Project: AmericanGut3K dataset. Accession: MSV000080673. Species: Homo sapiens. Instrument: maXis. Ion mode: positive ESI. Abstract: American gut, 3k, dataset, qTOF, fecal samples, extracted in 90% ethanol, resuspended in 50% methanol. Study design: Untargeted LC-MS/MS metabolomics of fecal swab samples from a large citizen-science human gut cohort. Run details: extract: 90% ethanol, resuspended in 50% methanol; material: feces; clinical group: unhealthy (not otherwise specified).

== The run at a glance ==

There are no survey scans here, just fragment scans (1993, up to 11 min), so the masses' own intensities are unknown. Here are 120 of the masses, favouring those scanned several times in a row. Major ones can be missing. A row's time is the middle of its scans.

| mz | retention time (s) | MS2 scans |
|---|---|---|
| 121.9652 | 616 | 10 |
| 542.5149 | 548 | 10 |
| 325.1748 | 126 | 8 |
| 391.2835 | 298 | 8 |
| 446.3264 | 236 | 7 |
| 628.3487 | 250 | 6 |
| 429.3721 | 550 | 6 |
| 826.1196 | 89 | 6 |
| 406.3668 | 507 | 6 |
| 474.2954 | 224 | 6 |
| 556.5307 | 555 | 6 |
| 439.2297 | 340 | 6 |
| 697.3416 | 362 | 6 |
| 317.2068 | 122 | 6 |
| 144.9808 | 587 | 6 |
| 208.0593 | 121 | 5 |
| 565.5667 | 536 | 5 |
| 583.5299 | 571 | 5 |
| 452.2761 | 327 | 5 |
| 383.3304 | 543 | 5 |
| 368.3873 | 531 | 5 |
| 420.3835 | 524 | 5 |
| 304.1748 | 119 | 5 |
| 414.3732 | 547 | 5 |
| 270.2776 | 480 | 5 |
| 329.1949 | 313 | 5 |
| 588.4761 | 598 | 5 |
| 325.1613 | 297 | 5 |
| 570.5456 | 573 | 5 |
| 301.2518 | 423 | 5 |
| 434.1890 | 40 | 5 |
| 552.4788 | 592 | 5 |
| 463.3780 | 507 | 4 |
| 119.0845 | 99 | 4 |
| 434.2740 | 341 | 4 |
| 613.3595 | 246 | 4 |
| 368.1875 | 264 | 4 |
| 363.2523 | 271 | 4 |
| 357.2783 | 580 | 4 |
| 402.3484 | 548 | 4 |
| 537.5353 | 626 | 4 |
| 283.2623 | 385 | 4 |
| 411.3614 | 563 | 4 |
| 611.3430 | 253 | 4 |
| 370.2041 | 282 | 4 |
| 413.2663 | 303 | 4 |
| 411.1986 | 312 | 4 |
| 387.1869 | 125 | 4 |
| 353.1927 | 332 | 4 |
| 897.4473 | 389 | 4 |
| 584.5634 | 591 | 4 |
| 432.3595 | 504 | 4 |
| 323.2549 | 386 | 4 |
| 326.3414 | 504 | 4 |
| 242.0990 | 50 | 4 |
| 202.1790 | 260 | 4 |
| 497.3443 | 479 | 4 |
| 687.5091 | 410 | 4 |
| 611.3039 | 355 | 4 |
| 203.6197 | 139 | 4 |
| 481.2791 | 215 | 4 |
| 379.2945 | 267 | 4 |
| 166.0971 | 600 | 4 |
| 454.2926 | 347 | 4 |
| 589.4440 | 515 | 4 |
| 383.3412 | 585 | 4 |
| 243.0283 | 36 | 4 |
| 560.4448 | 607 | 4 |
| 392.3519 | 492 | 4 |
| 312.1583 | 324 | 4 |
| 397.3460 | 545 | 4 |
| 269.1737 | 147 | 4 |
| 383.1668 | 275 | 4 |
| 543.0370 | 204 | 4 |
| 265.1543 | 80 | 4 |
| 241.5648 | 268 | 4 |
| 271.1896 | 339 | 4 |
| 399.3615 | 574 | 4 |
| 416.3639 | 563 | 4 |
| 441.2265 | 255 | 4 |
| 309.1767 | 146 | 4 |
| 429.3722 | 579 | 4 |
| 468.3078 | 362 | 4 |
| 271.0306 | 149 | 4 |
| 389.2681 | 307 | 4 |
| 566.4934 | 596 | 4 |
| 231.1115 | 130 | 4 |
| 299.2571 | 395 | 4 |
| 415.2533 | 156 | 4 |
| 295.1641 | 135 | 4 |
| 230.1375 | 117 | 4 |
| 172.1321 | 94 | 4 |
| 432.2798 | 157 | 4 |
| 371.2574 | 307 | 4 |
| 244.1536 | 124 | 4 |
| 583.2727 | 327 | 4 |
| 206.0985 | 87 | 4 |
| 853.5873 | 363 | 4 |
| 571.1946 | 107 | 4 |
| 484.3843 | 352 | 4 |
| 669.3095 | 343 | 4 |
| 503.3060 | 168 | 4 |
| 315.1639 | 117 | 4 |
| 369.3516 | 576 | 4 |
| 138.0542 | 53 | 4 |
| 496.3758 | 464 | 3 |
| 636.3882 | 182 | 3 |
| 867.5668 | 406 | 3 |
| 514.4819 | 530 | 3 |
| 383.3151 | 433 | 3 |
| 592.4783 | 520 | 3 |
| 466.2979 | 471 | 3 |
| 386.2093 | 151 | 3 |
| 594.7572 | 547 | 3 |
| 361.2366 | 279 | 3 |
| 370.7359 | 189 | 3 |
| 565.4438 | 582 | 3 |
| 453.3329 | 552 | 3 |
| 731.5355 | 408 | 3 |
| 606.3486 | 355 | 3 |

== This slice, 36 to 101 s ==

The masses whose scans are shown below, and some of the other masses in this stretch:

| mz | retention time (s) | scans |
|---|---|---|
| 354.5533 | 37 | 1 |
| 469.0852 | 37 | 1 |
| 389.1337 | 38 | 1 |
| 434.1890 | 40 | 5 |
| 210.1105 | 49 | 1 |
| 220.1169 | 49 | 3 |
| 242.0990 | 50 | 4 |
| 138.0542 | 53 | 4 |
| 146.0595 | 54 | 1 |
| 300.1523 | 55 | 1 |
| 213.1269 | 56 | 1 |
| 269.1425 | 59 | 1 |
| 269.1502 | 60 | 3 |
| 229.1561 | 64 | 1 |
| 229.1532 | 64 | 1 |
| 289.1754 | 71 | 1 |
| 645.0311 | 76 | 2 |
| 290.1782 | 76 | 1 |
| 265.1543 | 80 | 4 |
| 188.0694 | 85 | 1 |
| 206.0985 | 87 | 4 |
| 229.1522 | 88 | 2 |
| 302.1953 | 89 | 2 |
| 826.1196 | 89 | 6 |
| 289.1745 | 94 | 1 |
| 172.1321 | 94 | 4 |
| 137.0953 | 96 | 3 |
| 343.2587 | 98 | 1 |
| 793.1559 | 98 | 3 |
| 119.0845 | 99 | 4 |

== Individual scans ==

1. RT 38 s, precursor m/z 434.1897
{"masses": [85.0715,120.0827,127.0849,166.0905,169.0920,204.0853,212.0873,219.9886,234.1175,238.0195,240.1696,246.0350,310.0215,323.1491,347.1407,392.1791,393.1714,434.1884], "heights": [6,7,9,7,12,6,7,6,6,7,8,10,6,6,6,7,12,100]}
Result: Best ion formula, uncertain: C25H28N3O2S+. This scan alone may not settle the call.

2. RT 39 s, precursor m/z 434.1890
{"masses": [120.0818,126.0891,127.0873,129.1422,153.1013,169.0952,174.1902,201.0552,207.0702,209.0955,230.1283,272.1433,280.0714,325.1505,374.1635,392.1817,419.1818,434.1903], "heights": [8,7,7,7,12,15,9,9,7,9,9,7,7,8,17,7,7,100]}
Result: Best ion formula, uncertain: C25H28N3O2S+. This scan alone may not settle the call.

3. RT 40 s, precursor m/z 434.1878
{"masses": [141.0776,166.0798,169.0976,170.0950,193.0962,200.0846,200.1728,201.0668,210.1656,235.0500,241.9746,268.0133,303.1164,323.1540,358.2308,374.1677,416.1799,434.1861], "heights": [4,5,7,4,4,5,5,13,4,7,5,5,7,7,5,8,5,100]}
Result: Best ion formula, uncertain: C25H28N3O2S+. This scan alone may not settle the call.

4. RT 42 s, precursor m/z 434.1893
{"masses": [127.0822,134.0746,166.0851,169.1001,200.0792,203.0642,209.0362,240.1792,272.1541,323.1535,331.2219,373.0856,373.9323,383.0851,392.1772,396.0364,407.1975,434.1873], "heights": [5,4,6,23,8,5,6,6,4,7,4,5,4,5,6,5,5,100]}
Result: Best structure, with high confidence: Brexpiprazole, O=c1ccc2ccc(OCCCCN3CCN(c4cccc5sccc45)CC3)cc2[nH]1 (C25H27N3O2S, [M+H]+). This scan alone may not settle the call. (p = 0.91).
Peak formulas, by exact mass: 134.0746: C4H12N3S+ | 166.0851: C9H12NO2+ | 169.1001: C13H13+ | 200.0792: C11H10N3O+ | 392.1772: C23H26N3OS+ (loss of C2H2O) | 434.1873: C25H28N3O2S+ precursor
Possible structures for C25H27N3O2S [M+H]+ (probability): Brexpiprazole, O=c1ccc2ccc(OCCCCN3CCN(c4cccc5sccc45)CC3)cc2[nH]1 (0.91) | not listed (0.09)

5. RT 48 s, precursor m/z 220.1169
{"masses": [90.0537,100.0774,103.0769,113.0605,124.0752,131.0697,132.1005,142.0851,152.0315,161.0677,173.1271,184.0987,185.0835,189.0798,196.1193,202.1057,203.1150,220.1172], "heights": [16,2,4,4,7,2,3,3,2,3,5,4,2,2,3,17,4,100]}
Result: [M+H]+ of C9H17NO5; a weak lead is pantothenic acid, CC(C)(CO)C(O)C(=O)NCCC(=O)O or something close to it. (p = 0.63).
Peak formulas, by exact mass: 90.0537: C3H8NO2+ (loss of C6H10O3) | 124.0752: C7H10NO+ | 131.0697: C6H11O3+ (loss of C3H7NO2) | 132.1005: C6H14NO2+ (loss of C3H4O3) | 142.0851: C7H12NO2+ (loss of C2H6O3) | 202.1057: C9H16NO4+ (loss of H2O) | 220.1172: C9H18NO5+ precursor
Possible structures for C9H17NO5 [M+H]+ (probability): pantothenic acid, CC(C)(CO)C(O)C(=O)NCCC(=O)O (0.43) | not listed (0.57)

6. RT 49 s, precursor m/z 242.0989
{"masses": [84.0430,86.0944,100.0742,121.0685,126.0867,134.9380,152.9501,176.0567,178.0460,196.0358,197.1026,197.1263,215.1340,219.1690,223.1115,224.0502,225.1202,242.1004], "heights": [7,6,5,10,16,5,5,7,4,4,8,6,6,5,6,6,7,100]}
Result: Comes out with scan 5, and together they fit one molecule, C9H17NO5, as [M+H]+ there and [M+Na]+ here. The ion is then C9H17NNaO5+.

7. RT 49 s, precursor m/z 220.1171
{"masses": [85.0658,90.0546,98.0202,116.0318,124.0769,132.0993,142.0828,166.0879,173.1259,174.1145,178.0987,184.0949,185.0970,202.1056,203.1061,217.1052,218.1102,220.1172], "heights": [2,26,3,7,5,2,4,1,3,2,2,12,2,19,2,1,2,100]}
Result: Likely pantothenic acid, CC(C)(CO)C(O)C(=O)NCCC(=O)O (C9H17NO5, [M+H]+). (p = 0.86). Likely class: Organooxygen compounds. This scan alone may not settle the call.
Peak formulas, by exact mass: 90.0546: C3H8NO2+ (loss of C6H10O3) | 184.0949: C9H14NO3+ (loss of 2 H2O) | 202.1056: C9H16NO4+ (loss of H2O) | 220.1172: C9H18NO5+ precursor
Possible structures for C9H17NO5 [M+H]+ (probability): pantothenic acid, CC(C)(CO)C(O)C(=O)NCCC(=O)O (0.86) | not listed (0.14)

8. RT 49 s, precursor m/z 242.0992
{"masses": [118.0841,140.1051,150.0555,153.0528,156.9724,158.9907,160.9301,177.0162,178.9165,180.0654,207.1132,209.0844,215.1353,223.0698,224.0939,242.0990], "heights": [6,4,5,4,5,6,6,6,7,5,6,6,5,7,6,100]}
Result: Comes out with scan 7, and the two masses fit one molecule, C9H17NO5, as [M+H]+ there and [M+Na]+ here. So this ion is probably C9H17NNaO5+.

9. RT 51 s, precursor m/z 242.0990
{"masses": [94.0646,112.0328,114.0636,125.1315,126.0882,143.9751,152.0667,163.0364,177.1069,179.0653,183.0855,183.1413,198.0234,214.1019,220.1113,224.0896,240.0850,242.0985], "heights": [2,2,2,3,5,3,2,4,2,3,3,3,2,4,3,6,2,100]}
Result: Elutes with scan 7, and together they fit one molecule, C9H17NO5, as [M+H]+ there and [M+Na]+ here. That would make the ion C9H17NNaO5+.

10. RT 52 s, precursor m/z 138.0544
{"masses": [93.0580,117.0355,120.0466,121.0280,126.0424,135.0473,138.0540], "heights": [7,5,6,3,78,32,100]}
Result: The ion is C7H8NO2+. This scan alone may not settle the call. Some main peaks are unassigned, so the spectrum may be mixed.

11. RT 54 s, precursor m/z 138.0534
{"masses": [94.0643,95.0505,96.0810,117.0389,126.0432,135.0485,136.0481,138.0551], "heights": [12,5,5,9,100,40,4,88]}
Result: Best ion formula, uncertain: C7H8NO2+. Some main peaks are unassigned, so the spectrum may be mixed.

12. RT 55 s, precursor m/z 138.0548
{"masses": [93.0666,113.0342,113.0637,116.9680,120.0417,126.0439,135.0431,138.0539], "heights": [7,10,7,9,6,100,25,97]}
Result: The ion is C7H8NO2+. This scan alone may not settle the call. Some main peaks are unassigned, so the spectrum may be mixed.

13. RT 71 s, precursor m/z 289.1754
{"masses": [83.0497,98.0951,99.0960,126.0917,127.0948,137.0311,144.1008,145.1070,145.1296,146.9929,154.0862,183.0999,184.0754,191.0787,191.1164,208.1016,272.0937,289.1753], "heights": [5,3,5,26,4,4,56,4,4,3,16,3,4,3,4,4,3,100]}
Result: Ion C13H25N2O5+, likely [M+H]+ of C13H24N2O5; structure open. (p = 0.92).
Peak formulas, by exact mass: 83.0497: C5H7O+ | 98.0951: C6H12N+ (loss of C7H13NO5) | 126.0917: C7H12NO+ (loss of C6H13NO4) | 144.1008: C7H14NO2+ (loss of C6H11NO3) | 154.0862: C8H12NO2+ (loss of C5H13NO3) | 183.0999: C10H15O3+ (loss of C3H10N2O2) | 191.1164: C11H15N2O+ | 289.1753: C13H25N2O5+ precursor

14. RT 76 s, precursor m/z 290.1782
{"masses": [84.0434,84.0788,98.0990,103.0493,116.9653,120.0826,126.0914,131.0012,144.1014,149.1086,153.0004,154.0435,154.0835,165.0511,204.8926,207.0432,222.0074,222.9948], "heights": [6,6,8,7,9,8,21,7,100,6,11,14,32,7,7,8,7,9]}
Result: Fragments with one fitting formula: 126.0914 C7H12NO+, 84.0434 C4H6NO+.

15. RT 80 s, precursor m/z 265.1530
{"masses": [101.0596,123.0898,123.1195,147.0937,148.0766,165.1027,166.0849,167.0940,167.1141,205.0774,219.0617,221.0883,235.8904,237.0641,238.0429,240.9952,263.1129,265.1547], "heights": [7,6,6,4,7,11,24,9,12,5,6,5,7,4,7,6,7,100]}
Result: Best ion formula, uncertain: C14H21N2O3+. This scan alone may not settle the call.

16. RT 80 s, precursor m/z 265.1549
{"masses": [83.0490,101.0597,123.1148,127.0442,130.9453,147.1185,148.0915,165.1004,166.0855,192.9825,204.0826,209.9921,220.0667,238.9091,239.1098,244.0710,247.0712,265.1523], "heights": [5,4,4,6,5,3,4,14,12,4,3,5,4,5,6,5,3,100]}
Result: Best ion formula, uncertain: C14H21N2O3+. This scan alone may not settle the call.

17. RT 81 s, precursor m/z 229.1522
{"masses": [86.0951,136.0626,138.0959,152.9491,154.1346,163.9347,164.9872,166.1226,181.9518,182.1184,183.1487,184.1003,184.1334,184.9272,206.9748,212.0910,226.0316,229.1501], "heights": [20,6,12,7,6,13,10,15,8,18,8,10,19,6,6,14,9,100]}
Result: Fragments with one fitting formula: 86.0951 C5H12N+. Commonly read as 86.0951 (leucine or isoleucine immonium), though other structures fit.

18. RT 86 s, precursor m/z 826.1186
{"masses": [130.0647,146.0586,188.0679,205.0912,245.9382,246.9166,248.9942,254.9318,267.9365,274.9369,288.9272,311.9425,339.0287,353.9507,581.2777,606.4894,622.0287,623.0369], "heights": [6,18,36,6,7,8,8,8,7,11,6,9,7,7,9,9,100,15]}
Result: Precursor loses C8H13NO5 to 623.0369. Fragments with one fitting formula: 130.0647 C9H8N+.

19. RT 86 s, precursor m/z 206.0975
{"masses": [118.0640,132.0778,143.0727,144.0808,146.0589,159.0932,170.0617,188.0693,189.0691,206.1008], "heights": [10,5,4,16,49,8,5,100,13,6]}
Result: Precursor loses NH3 to 189.0691. Fragments with one fitting formula: 118.0640 C8H8N+.

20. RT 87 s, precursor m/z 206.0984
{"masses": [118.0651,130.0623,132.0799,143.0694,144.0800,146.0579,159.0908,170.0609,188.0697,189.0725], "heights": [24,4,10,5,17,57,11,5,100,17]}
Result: Fragments with one fitting formula: 144.0800 C10H10N+, 132.0799 C9H10N+, 118.0651 C8H8N+.

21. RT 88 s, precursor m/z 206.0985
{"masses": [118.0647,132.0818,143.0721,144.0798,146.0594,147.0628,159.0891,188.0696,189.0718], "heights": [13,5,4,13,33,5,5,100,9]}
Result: Fragments with one fitting formula: 144.0798 C10H10N+, 118.0647 C8H8N+.

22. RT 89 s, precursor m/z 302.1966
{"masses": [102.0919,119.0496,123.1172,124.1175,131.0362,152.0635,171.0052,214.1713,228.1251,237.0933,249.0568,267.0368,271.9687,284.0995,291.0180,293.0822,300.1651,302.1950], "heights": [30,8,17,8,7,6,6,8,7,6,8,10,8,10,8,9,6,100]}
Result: Best ion formula, uncertain: C15H28NO5+. This scan alone may not settle the call.

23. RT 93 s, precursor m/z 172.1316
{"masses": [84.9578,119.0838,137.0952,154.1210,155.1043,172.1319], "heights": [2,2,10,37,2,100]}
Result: [M+H]+ of C9H17NO2; best candidate, uncertain: gabapentin, NCC1(CC(=O)O)CCCCC1. This scan alone may not settle the call. (p = 0.68).
Peak formulas, by exact mass: 119.0838: C9H11+ (loss of 2 H2O + NH3) | 137.0952: C9H13O+ (loss of H2O + NH3) | 154.1210: C9H16NO+ (loss of H2O) | 172.1319: C9H18NO2+ precursor
Possible structures for C9H17NO2 [M+H]+ (probability): gabapentin, NCC1(CC(=O)O)CCCCC1 (0.68) | not listed (0.32)

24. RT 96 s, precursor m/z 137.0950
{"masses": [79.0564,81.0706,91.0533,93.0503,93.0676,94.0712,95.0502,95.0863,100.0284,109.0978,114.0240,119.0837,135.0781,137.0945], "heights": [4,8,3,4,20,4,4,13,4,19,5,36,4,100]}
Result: The ion is C9H13O+. This scan alone may not settle the call.

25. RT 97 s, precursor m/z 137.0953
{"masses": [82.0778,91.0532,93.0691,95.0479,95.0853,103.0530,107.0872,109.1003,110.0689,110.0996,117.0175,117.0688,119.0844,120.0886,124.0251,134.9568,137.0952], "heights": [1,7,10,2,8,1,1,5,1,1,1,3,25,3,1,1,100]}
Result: The ion is C9H13O+. May be an in-source fragment. (p = 1.00).
Peak formulas, by exact mass: 91.0532: C7H7+ (loss of C2H6O) | 93.0691: C7H9+ (loss of C2H4O) | 95.0479: C6H7O+ (loss of C3H6) | 95.0853: C7H11+ (loss of C2H2O) | 103.0530: C8H7+ | 109.1003: C8H13+ (loss of CO) | 119.0844: C9H11+ (loss of H2O) | 137.0952: C9H13O+ precursor

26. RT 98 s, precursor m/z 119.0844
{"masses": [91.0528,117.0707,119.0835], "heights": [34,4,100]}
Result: The ion is C9H11+. (p = 1.00).
Peak formulas, by exact mass: 91.0528: C7H7+ (loss of C2H4) | 119.0835: C9H11+ precursor
Possible structures for C9H12O [M+H-H2O]+ (probability): 2-Phenyl-2-propanol, CC(C)(O)c1ccccc1 (0.22) | not listed (0.78)

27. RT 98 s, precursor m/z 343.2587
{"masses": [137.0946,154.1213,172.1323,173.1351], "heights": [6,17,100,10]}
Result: Comes out with scan 23, and together they fit one molecule, C9H17NO2, as [M+H]+ there and [2M+H]+ here. So this ion is probably C18H35N2O4+.
Peak formulas, by exact mass: 137.0946: C9H13O+ | 154.1213: C9H16NO+ (loss of C9H19NO3) | 172.1323: C9H18NO2+ (loss of C9H17NO2)

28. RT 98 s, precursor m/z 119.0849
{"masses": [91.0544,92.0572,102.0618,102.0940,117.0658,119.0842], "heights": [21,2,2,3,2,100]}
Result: The ion is C9H11+. This scan alone may not settle the call. (p = 0.98).
Peak formulas, by exact mass: 91.0544: C7H7+ (loss of C2H4) | 119.0842: C9H11+ precursor
Possible structures for C9H12O [M+H-H2O]+ (probability): 2-Phenyl-2-propanol, CC(C)(O)c1ccccc1 (0.19) | not listed (0.81)

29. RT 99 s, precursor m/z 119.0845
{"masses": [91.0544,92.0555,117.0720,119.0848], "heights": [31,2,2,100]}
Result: The ion is C9H11+. This scan alone may not settle the call. (p = 0.95).
Peak formulas, by exact mass: 91.0544: C7H7+ (loss of C2H4) | 119.0848: C9H11+ precursor
Possible structures for C9H12O [M+H-H2O]+ (probability): 2-Phenyl-2-propanol, CC(C)(O)c1ccccc1 (0.19) | not listed (0.81)

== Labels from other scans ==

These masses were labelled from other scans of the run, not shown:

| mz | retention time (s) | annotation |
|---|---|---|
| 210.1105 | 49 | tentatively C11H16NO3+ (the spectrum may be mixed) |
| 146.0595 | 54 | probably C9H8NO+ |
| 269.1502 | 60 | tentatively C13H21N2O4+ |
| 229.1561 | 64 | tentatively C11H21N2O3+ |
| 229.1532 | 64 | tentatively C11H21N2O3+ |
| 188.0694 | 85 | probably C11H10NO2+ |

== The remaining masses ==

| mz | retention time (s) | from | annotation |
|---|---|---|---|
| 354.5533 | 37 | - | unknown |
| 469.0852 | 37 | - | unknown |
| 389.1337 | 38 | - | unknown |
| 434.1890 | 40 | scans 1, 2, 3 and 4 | likely Brexpiprazole, C25H27N3O2S [M+H]+ |
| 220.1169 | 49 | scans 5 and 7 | likely pantothenic acid, C9H17NO5 [M+H]+ |
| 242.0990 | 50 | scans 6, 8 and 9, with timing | probably [M+Na]+ of the molecule that gives 220.1169 (likely pantothenic acid) |
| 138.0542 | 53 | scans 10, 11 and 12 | probably C7H8NO2+ (the spectrum may be mixed) |
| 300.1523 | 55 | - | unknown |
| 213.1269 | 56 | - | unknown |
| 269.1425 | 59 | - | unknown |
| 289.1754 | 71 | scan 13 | probably C13H24N2O5 [M+H]+ |
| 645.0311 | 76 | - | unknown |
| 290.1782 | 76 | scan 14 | unknown |
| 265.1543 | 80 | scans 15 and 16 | tentatively C14H21N2O3+ |
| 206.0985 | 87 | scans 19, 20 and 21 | unknown |
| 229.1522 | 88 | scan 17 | unknown |
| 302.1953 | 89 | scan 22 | tentatively C15H28NO5+ |
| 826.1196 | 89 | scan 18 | unknown |
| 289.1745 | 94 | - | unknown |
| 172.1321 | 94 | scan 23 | tentatively gabapentin, C9H17NO2 [M+H]+ |
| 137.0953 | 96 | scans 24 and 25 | probably C9H13O+ |
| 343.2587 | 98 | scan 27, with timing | probably [2M+H]+ of the molecule that gives 172.1321 (tentatively gabapentin) |
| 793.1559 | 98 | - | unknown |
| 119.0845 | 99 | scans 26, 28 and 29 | C9H11+ |

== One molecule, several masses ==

- At 49 s, 2 masses probably come from one molecule, likely pantothenic acid (C9H17NO5): 220.1169 [M+H]+ and 242.0990 [M+Na]+.
- At 94 s, 2 masses probably come from one molecule, tentatively gabapentin (C9H17NO2): 172.1321 [M+H]+ and 343.2587 [2M+H]+.